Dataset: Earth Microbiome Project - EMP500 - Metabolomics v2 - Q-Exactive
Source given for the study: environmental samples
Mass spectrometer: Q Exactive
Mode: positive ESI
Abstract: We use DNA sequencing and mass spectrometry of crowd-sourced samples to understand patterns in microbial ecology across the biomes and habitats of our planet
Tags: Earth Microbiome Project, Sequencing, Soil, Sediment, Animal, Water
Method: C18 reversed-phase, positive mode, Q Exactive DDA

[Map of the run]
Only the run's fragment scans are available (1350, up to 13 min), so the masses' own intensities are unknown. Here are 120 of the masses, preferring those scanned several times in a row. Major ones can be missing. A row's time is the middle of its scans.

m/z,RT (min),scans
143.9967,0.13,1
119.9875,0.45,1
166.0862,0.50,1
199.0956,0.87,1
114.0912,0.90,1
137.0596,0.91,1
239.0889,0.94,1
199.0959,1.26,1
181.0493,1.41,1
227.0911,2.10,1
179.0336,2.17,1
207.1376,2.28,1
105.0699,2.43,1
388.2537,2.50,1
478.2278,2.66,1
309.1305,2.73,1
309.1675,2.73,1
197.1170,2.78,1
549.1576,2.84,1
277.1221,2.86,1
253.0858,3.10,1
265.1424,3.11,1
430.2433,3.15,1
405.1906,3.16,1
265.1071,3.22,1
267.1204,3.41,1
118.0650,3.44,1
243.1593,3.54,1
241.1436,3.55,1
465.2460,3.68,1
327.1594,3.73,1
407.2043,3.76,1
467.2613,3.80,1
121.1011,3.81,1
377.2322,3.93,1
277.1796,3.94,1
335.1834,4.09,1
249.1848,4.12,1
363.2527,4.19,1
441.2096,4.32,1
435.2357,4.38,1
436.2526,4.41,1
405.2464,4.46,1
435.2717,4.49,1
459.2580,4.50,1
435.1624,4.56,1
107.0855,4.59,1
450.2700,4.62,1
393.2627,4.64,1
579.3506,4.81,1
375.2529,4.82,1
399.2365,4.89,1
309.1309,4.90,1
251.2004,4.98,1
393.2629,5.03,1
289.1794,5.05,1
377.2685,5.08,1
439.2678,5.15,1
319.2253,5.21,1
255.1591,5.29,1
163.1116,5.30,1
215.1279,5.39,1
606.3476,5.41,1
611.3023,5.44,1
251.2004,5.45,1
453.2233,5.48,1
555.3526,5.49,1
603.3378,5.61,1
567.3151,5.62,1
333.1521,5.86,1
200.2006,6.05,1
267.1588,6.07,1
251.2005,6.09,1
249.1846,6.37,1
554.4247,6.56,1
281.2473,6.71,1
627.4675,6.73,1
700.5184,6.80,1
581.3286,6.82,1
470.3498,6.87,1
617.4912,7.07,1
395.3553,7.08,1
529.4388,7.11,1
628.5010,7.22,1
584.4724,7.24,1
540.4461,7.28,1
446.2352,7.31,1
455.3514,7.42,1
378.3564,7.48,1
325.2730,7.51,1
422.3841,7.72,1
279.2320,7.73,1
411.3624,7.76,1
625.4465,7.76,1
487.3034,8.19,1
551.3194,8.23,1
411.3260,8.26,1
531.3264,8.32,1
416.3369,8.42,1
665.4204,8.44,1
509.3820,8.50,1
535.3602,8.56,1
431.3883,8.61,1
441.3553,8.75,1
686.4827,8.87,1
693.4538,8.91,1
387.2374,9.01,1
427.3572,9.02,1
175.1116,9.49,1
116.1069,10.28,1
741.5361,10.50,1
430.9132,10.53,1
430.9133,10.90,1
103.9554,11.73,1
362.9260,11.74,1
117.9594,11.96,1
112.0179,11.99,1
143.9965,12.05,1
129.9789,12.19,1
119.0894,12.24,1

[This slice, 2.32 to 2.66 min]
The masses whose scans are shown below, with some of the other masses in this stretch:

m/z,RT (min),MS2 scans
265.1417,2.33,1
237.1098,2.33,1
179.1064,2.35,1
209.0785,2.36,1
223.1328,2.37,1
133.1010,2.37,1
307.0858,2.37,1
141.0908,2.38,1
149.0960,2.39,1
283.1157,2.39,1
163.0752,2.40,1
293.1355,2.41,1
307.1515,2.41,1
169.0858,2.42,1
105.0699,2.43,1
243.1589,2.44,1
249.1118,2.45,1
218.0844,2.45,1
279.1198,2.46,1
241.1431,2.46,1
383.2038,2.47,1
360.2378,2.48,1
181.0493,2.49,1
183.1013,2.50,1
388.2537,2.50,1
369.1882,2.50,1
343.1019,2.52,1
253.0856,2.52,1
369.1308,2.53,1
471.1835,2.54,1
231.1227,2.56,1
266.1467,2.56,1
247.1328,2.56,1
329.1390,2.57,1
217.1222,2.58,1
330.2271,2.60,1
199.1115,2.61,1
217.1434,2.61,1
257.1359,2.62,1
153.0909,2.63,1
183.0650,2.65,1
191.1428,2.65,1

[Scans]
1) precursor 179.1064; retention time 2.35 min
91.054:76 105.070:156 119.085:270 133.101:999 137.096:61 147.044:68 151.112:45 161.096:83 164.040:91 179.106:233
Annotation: C11H15O2+; most likely C11H14O2 as [M+H]+. No structure assigned. Confidence 0.75.
Chance of each structure:
Loliolide, CC1(C)CC(O)CC2(C)OC(=O)C=C12 as [M+H-H2O]+, p=0.19
4a,7-dimethyl-6,8a-dihydro-5H-chromen-2-one, CC1=CC2OC(=O)C=CC2(C)CC1 as [M+H]+, p=0.04
not listed, p=0.77
Annotated peaks:
179.106 C11H15O2+ precursor
161.096 C11H13O+ (H2O lost)
151.112 C10H15O+ (CO lost)
137.096 C9H13O+ (C2H2O lost)
133.101 C10H13+ (CH2O2 lost)
119.085 C9H11+ (C2H4O2 lost)
105.070 C8H9+ (C3H6O2 lost)
91.054 C7H7+ (C4H8O2 lost)

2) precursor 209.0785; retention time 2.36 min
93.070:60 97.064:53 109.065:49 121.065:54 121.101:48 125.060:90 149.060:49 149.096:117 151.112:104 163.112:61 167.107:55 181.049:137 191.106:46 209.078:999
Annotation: The ion is C9H14NaO4+. This ion alone may not settle the call. Confidence 0.92.
Annotated peaks:
209.078 C9H14NaO4+ precursor
149.060 C9H9O2+
125.060 C7H9O2+ (C2H5NaO2 lost)
121.065 C8H9O+
109.065 C7H9O+
97.064 C6H9O+
93.070 C7H9+

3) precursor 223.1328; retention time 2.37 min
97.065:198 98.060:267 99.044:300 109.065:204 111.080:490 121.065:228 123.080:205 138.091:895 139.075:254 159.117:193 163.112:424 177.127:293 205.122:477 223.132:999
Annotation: The ion is C13H19O3+. Confidence 0.98.
Chance of each structure for C13H18O3 [M+H]+:
CC(=O)C=CC12OC1(C)C(=O)CCC2(C)C, p=0.14
not listed, p=0.86
Annotated peaks:
223.132 C13H19O3+ precursor
205.122 C13H17O2+ (H2O lost)
177.127 C12H17O+ (CH2O2 lost)
163.112 C11H15O+ (C2H4O2 lost)
159.117 C12H15+ (CH2O2 + H2O lost)
139.075 C8H11O2+ (C5H8O lost)
123.080 C8H11O+
121.065 C8H9O+
111.080 C7H11O+
109.065 C7H9O+
99.044 C5H7O2+
97.065 C6H9O+

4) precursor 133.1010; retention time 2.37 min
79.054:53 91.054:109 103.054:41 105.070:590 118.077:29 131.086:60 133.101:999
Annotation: The ion is C10H13+. Confidence 1.00.
Annotated peaks:
133.101 C10H13+ precursor
105.070 C8H9+ (C2H4 lost)
103.054 C8H7+ (C2H6 lost)
91.054 C7H7+ (C3H6 lost)
79.054 C6H7+ (C4H6 lost)

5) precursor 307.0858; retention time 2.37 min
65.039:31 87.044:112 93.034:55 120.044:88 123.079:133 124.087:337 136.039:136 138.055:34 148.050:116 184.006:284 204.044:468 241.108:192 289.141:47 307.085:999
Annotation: [M+H]+ of C13H14N4O3S, probably Cc1cc(C)nc(NS(=O)(=O)c2ccc(NC=O)cc2)n1. Confidence 0.72. Class: Benzene and substituted derivatives.
Chance of each structure for C13H14N4O3S [M+H]+:
Cc1cc(C)nc(NS(=O)(=O)c2ccc(NC=O)cc2)n1, p=0.72
not listed, p=0.28
Annotated peaks:
307.085 C13H15N4O3S+ precursor
241.108 C13H13N4O+ (H2O2S lost)
204.044 C6H10N3O3S+
184.006 C7H6NO3S+ (piece *S(=O)(=O)c1ccc(NC=O)cc1)
148.050 C7H6N3O+
138.055 C7H8NO2+
136.039 C7H6NO2+
124.087 C6H10N3+ (piece *Nc1nc(C)cc(C)n1)
123.079 C6H9N3+•
120.044 C7H6NO+ (piece *c1ccc(NC=O)cc1)
93.034 C6H5O+
87.044 C4H7O2+
65.039 C5H5+

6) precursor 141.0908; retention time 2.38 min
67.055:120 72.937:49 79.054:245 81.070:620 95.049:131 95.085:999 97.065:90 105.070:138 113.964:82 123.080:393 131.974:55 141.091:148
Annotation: The ion is C8H13O2+. Confidence 1.00.
Annotated peaks:
141.091 C8H13O2+ precursor
123.080 C8H11O+ (H2O lost)
105.070 C8H9+ (2 H2O lost)
97.065 C6H9O+ (C2H4O lost)
95.085 C7H11+ (CH2O2 lost)
95.049 C6H7O+ (C2H6O lost)
81.070 C6H9+ (C2H4O2 lost)
79.054 C6H7+ (C2H6O2 lost)
67.055 C5H7+ (C3H6O2 lost)

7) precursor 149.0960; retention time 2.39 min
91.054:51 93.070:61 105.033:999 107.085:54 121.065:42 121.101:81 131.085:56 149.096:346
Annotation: The ion is C10H13O+. Confidence 1.00.
Annotated peaks:
149.096 C10H13O+ precursor
131.085 C10H11+ (H2O lost)
121.065 C8H9O+ (C2H4 lost)
107.085 C8H11+ (C2H2O lost)
105.033 C7H5O+ (C3H8 lost)
93.070 C7H9+ (C3H4O lost)
91.054 C7H7+ (C3H6O lost)

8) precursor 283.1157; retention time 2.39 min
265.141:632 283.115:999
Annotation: Ion formula probably C12H20NaO6+. A better scan would help confirm this.

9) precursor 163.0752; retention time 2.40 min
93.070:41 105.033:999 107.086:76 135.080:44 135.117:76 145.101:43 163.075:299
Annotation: The ion is C10H11O2+. Confidence 1.00.
Chance of each structure for C10H10O2 [M+H]+:
Allyl benzoate, C=CCOC(=O)c1ccccc1, p=0.38
Benzoylacetone, CC(=O)CC(=O)c1ccccc1, p=0.10
cyclopropyl benzoate, O=C(OC1CC1)c1ccccc1, p=0.06
not listed, p=0.46
Annotated peaks:
163.075 C10H11O2+ precursor
135.080 C9H11O+ (CO lost)
107.086 C8H11+ (C2O2 lost)
105.033 C7H5O+ (C3H6O lost)
93.070 C7H9+ (C3H2O2 lost)

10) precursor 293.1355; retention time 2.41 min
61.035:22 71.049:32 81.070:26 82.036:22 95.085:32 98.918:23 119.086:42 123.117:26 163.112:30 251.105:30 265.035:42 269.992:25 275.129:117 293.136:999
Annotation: The ion is C14H22NaO5+. This ion alone may not settle the call.

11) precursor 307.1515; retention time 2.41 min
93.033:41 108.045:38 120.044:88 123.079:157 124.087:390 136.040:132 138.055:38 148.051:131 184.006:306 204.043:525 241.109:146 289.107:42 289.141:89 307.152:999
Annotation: Ion formula probably C15H24NaO5+. A better scan would help confirm this.

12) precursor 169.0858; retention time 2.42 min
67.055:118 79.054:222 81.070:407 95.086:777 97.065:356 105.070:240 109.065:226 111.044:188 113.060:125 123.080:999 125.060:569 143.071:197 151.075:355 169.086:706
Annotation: The ion is C9H13O3+. Confidence 0.99.
Annotated peaks:
169.086 C9H13O3+ precursor
151.075 C9H11O2+ (H2O lost)
143.071 C7H11O3+ (C2H2 lost)
125.060 C7H9O2+ (C2H4O lost)
123.080 C8H11O+ (CH2O2 lost)
113.060 C6H9O2+ (C3H4O lost)
111.044 C6H7O2+ (C3H6O lost)
109.065 C7H9O+ (C2H4O2 lost)
105.070 C8H9+ (CH2O2 + H2O lost)
97.065 C6H9O+ (C3H4O2 lost)
95.086 C7H11+ (C2H2O3 lost)
81.070 C6H9+ (C3H4O3 lost)
79.054 C6H7+ (C3H6O3 lost)
67.055 C5H7+

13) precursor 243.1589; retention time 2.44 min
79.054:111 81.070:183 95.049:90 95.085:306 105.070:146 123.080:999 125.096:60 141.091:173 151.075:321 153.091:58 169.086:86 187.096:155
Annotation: C13H23O4+; most likely C13H22O4 as [M+H]+. No structure assigned. Confidence 0.89.
Annotated peaks:
187.096 C9H15O4+ (C4H8 lost)
169.086 C9H13O3+ (C4H10O lost)
153.091 C9H13O2+ (C4H10O2 lost)
141.091 C8H13O2+
125.096 C8H13O+
123.080 C8H11O+
105.070 C8H9+
95.085 C7H11+
95.049 C6H7O+
81.070 C6H9+
79.054 C6H7+

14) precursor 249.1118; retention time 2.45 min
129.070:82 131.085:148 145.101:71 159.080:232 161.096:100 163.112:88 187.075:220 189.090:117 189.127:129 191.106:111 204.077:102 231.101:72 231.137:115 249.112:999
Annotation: The ion is C14H17O4+. Confidence 1.00.
Annotated peaks:
249.112 C14H17O4+ precursor
231.101 C14H15O3+ (H2O lost)
204.077 C12H12O3+•
191.106 C12H15O2+ (C2H2O2 lost)
189.090 C12H13O2+ (C2H4O2 lost)
187.075 C12H11O2+ (C2H6O2 lost)
163.112 C11H15O+ (C3H2O3 lost)
161.096 C11H13O+ (C3H4O3 lost)
159.080 C11H11O+ (C3H6O3 lost)
145.101 C11H13+
131.085 C10H11+
129.070 C10H9+

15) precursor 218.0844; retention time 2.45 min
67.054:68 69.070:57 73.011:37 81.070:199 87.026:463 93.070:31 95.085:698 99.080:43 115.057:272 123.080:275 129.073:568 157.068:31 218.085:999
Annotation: The ion is C9H16NO3S+. Confidence 0.99.
Annotated peaks:
218.085 C9H16NO3S+ precursor
157.068 C8H13OS+ (CH3NO2 lost)
129.073 C7H13S+ (C2H3NO3 lost)
123.080 C8H11O+ (CH5NO2S lost)
115.057 C6H11S+
99.080 C6H11O+
95.085 C7H11+
93.070 C7H9+
87.026 C4H7S+
81.070 C6H9+
73.011 C3H5S+
69.070 C5H9+
67.054 C5H7+

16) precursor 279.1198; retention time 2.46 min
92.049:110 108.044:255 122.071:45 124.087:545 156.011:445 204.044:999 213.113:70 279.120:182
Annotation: The ion is C13H20NaO5+. This ion alone may not settle the call. Much of the strong signal is not assigned to this ion.

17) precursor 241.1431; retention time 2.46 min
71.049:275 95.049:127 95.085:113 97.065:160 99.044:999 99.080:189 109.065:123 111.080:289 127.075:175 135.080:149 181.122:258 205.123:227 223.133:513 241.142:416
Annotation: The ion is C13H21O4+. Confidence 0.99.
Chance of each structure for C13H20O4 [M+H]+:
tridecane-2,5,8,11-tetrone, CCC(=O)CCC(=O)CCC(=O)CCC(C)=O, p=0.10
tridecane-2,5,8,12-tetrone, CC(=O)CCCC(=O)CCC(=O)CCC(C)=O, p=0.06
tridecane-2,5,9,12-tetrone, CC(=O)CCC(=O)CCCC(=O)CCC(C)=O, p=0.06
not listed, p=0.78
Annotated peaks:
241.142 C13H21O4+ precursor
223.133 C13H19O3+ (H2O lost)
205.123 C13H17O2+ (2 H2O lost)
181.122 C11H17O2+ (C2H4O2 lost)
135.080 C9H11O+
127.075 C7H11O2+
111.080 C7H11O+
109.065 C7H9O+
99.080 C6H11O+
99.044 C5H7O2+
97.065 C6H9O+
95.085 C7H11+
95.049 C6H7O+
71.049 C4H7O+

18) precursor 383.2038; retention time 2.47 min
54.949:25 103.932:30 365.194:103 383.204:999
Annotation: Ion formula probably C18H32NaO7+. Confidence 0.82.
Annotated peaks:
383.204 C18H32NaO7+ precursor
365.194 C18H30NaO6+ (H2O lost)

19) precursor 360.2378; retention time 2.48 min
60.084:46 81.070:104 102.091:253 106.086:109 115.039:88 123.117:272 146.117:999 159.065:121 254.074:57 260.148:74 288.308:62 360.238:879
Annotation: The ion is C18H34NO6+. Confidence 0.99.
Annotated peaks:
360.238 C18H34NO6+ precursor
260.148 C12H22NO5+
159.065 C7H11O4+
146.117 C7H16NO2+
123.117 C9H15+
115.039 C5H7O3+
106.086 C4H12NO2+
102.091 C5H12NO+
81.070 C6H9+

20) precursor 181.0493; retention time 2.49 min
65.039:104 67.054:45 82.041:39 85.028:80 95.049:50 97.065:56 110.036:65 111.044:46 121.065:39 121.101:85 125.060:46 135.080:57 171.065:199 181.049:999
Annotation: Tentatively Syringic acid, COc1cc(C(=O)O)cc(OC)c1O (C9H10O5, [M+H-H2O]+). Confidence 0.56.
Chance of each structure for C9H10O5 [M+H-H2O]+:
Syringic acid, COc1cc(C(=O)O)cc(OC)c1O, p=0.56
3-Hydroxy-4,5-dimethoxybenzoic acid, COc1cc(C(=O)O)cc(O)c1OC, p=0.05
not listed, p=0.39
Annotated peaks:
181.049 C9H9O4+ precursor
125.060 C7H9O2+ (C2O2 lost)
111.044 C6H7O2+ (C3H2O2 lost)
110.036 C6H6O2+•
97.065 C6H9O+ (C3O3 lost)
95.049 C6H7O+ (C3H2O3 lost)
85.028 C4H5O2+ (C5H4O2 lost)
67.054 C5H7+
65.039 C5H5+

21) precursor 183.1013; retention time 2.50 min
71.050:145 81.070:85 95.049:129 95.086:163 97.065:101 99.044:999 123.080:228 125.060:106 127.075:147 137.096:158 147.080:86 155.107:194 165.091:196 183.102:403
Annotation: The ion is C10H15O3+. Confidence 1.00.
Annotated peaks:
183.102 C10H15O3+ precursor
165.091 C10H13O2+ (H2O lost)
155.107 C9H15O2+ (CO lost)
147.080 C10H11O+ (2 H2O lost)
137.096 C9H13O+ (CH2O2 lost)
127.075 C7H11O2+ (C3H4O lost)
125.060 C7H9O2+ (C3H6O lost)
123.080 C8H11O+ (C2H4O2 lost)
99.044 C5H7O2+ (C5H8O lost)
97.065 C6H9O+ (C4H6O2 lost)
95.086 C7H11+ (C3H4O3 lost)
95.049 C6H7O+ (C4H8O2 lost)
81.070 C6H9+
71.050 C4H7O+

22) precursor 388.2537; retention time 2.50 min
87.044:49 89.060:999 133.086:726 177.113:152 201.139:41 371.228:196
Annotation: C16H34O9, seen as [M+NH4]+; assigned to Octaethylene glycol, OCCOCCOCCOCCOCCOCCOCCOCCO. Confidence 0.90.
Chance of each structure for C16H34O9 [M+NH4]+:
Octaethylene glycol, OCCOCCOCCOCCOCCOCCOCCOCCO, p=0.90
not listed, p=0.10
Annotated peaks:
371.228 C16H35O9+ (NH3 lost)
177.113 C8H17O4+ (piece *CCOCCOCCOCCO)
133.086 C6H13O3+ (piece *CCOCCOCCO)
89.060 C4H9O2+ (piece *CCOCCO)
87.044 C4H7O2+

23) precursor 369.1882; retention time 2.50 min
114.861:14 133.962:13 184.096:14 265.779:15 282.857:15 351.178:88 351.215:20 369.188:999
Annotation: Ion formula probably C17H30NaO7+.

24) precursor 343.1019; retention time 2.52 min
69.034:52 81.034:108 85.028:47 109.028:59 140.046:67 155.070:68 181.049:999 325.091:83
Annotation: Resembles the [M+H-H2O]+ spectrum of Glucopyranose, 1-O-[(2E)-3-(2-hydroxyphenyl)-1-oxo-2-propen-1-yl]- (O=C(C=Cc1ccccc1O)OC1OC(CO)C(O)C(O)C1O, m/z 309.0969); the precursor differs by +H2O2. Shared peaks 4, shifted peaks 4. Ion formula C15H19O9+. Treat the relationship as a lead only.
Annotated peaks:
325.091 C15H17O8+ (H2O lost)
181.049 C9H9O4+
109.028 C6H5O2+
85.028 C4H5O2+
81.034 C5H5O+
69.034 C4H5O+

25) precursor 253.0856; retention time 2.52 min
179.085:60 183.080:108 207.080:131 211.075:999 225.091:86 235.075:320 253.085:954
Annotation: The ion is C16H13O3+. Confidence 1.00.
Annotated peaks:
253.085 C16H13O3+ precursor
235.075 C16H11O2+ (H2O lost)
225.091 C15H13O2+ (CO lost)
211.075 C14H11O2+ (C2H2O lost)
207.080 C15H11O+ (CH2O2 lost)
183.080 C13H11O+ (C3H2O2 lost)
179.085 C14H11+ (C2H2O3 lost)

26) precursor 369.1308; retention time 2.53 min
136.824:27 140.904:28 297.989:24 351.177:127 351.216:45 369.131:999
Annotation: Ion formula probably C19H22NaO6+. This ion alone may not settle the call.

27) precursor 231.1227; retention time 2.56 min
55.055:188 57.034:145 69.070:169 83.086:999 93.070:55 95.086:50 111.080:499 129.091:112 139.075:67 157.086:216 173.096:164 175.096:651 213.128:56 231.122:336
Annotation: The ion is C11H19O5+. Confidence 0.99.
Chance of each structure for C11H18O5 [M+H]+:
8-(oxiran-2-ylmethoxy)-8-oxooctanoic acid, O=C(O)CCCCCCC(=O)OCC1CO1, p=0.24
O=C1CCCCCCC(=O)OC(CO)CO1 (in silico), p=0.03
not listed, p=0.73
Annotated peaks:
231.122 C11H19O5+ precursor
175.096 C8H15O4+ (C3H4O lost)
157.086 C8H13O3+ (C3H6O2 lost)
139.075 C8H11O2+ (C3H8O3 lost)
129.091 C7H13O2+
111.080 C7H11O+
95.086 C7H11+
93.070 C7H9+
83.086 C6H11+
69.070 C5H9+
57.034 C3H5O+
55.055 C4H7+

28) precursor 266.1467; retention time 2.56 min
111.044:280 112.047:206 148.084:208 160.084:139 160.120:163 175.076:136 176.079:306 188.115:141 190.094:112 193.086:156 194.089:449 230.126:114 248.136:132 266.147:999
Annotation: The ion is C15H21O4+. The selected precursor is its M+1 isotope peak.

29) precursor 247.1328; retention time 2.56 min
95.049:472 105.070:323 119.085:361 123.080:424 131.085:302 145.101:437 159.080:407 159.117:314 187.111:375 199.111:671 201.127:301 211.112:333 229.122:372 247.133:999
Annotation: The ion is C15H19O3+. Confidence 1.00.
Annotated peaks:
247.133 C15H19O3+ precursor
229.122 C15H17O2+ (H2O lost)
211.112 C15H15O+ (2 H2O lost)
201.127 C14H17O+ (CH2O2 lost)
199.111 C14H15O+ (CH4O2 lost)
187.111 C13H15O+ (C2H4O2 lost)
159.117 C12H15+ (C3H4O3 lost)
159.080 C11H11O+ (C4H8O2 lost)
145.101 C11H13+
131.085 C10H11+
123.080 C8H11O+
119.085 C9H11+
105.070 C8H9+
95.049 C6H7O+

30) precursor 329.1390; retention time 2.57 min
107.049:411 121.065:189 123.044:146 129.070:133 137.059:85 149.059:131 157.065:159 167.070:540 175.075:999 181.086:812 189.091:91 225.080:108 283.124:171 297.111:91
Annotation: The ion is C19H21O5+. Confidence 0.97.
Annotated peaks:
189.091 C12H13O2+
181.086 C10H13O3+
175.075 C11H11O2+
167.070 C9H11O3+
157.065 C11H9O+
149.059 C9H9O2+
137.059 C8H9O2+
129.070 C10H9+
123.044 C7H7O2+
121.065 C8H9O+
107.049 C7H7O+

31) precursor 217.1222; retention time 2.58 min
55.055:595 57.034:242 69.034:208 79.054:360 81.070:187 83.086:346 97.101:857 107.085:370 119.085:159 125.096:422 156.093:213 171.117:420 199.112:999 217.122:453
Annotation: The ion is C14H17O2+. Confidence 0.99.
Annotated peaks:
217.122 C14H17O2+ precursor
199.112 C14H15O+ (H2O lost)
171.117 C13H15+ (CH2O2 lost)
156.093 C12H12+•
125.096 C8H13O+ (C6H4O lost)
119.085 C9H11+ (C5H6O2 lost)
107.085 C8H11+
97.101 C7H13+
83.086 C6H11+
81.070 C6H9+
79.054 C6H7+
69.034 C4H5O+
57.034 C3H5O+
55.055 C4H7+

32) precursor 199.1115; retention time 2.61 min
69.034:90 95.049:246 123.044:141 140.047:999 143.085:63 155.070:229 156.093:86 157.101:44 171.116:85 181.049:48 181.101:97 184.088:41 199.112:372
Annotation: Ion formula probably C14H15O+. Much of the strong signal is not assigned to this ion.

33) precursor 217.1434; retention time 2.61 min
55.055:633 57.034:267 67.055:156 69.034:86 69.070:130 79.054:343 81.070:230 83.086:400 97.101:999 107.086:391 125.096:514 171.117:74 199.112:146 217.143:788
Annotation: Tentatively the lipid MG 8:0;O (C11H22O5, [M+H-H2O]+). Confidence 0.93.
Annotated peaks:
217.143 C11H21O4+ precursor
125.096 C8H13O+ (C3H8O3 lost)
107.086 C8H11+
97.101 C7H13+
83.086 C6H11+
81.070 C6H9+
79.054 C6H7+
69.070 C5H9+
69.034 C4H5O+
67.055 C5H7+
57.034 C3H5O+
55.055 C4H7+

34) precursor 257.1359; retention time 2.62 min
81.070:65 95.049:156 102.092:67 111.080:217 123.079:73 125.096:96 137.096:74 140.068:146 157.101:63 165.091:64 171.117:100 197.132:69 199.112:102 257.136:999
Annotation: By mass alone: 157.101 C12H13+, 102.092 C5H12NO+, 81.070 C6H9+.

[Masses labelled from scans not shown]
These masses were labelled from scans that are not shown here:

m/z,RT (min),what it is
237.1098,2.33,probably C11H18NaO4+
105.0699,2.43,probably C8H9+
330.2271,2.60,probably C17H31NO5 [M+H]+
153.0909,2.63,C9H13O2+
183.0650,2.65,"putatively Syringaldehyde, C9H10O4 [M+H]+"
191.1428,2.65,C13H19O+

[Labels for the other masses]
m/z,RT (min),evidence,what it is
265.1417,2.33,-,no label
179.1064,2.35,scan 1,probably C11H14O2 [M+H]+
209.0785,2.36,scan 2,probably C9H14NaO4+
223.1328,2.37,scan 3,C13H19O3+
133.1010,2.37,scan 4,C10H13+
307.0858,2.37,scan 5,"likely Cc1cc(C)nc(NS(=O)(=O)c2ccc(NC=O)cc2)n1, C13H14N4O3S [M+H]+"
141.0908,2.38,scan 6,C8H13O2+
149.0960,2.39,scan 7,C10H13O+
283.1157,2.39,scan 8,tentatively C12H20NaO6+
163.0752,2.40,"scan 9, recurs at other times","C10H11O2+ (perhaps background, or a peak's tail)"
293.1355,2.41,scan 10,probably C14H22NaO5+
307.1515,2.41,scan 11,tentatively C15H24NaO5+
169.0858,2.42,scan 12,C9H13O3+
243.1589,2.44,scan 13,probably C13H22O4 [M+H]+
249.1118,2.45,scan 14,C14H17O4+
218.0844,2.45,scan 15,C9H16NO3S+
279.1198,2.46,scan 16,probably C13H20NaO5+ (the spectrum may be mixed)
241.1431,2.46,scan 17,C13H21O4+
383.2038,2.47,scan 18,tentatively C18H32NaO7+
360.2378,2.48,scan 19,C18H34NO6+
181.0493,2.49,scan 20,"tentatively Syringic acid, C9H10O5 [M+H-H2O]+"
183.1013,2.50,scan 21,C10H15O3+
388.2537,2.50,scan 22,"Octaethylene glycol, C16H34O9 [M+NH4]+, usually a lab contaminant"
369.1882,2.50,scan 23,tentatively C17H30NaO7+
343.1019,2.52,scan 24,C15H19O9+
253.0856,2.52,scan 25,C16H13O3+
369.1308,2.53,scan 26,tentatively C19H22NaO6+
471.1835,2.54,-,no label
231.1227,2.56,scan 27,C11H19O5+
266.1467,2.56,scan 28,perhaps an isotope peak of C15H21O4+
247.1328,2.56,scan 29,C15H19O3+
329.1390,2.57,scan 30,C19H21O5+
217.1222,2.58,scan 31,C14H17O2+
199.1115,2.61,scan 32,tentatively C14H15O+ (the spectrum may be mixed)
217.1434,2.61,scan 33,"tentatively MG 8:0;O, C11H22O5 [M+H-H2O]+"
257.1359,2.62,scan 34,no label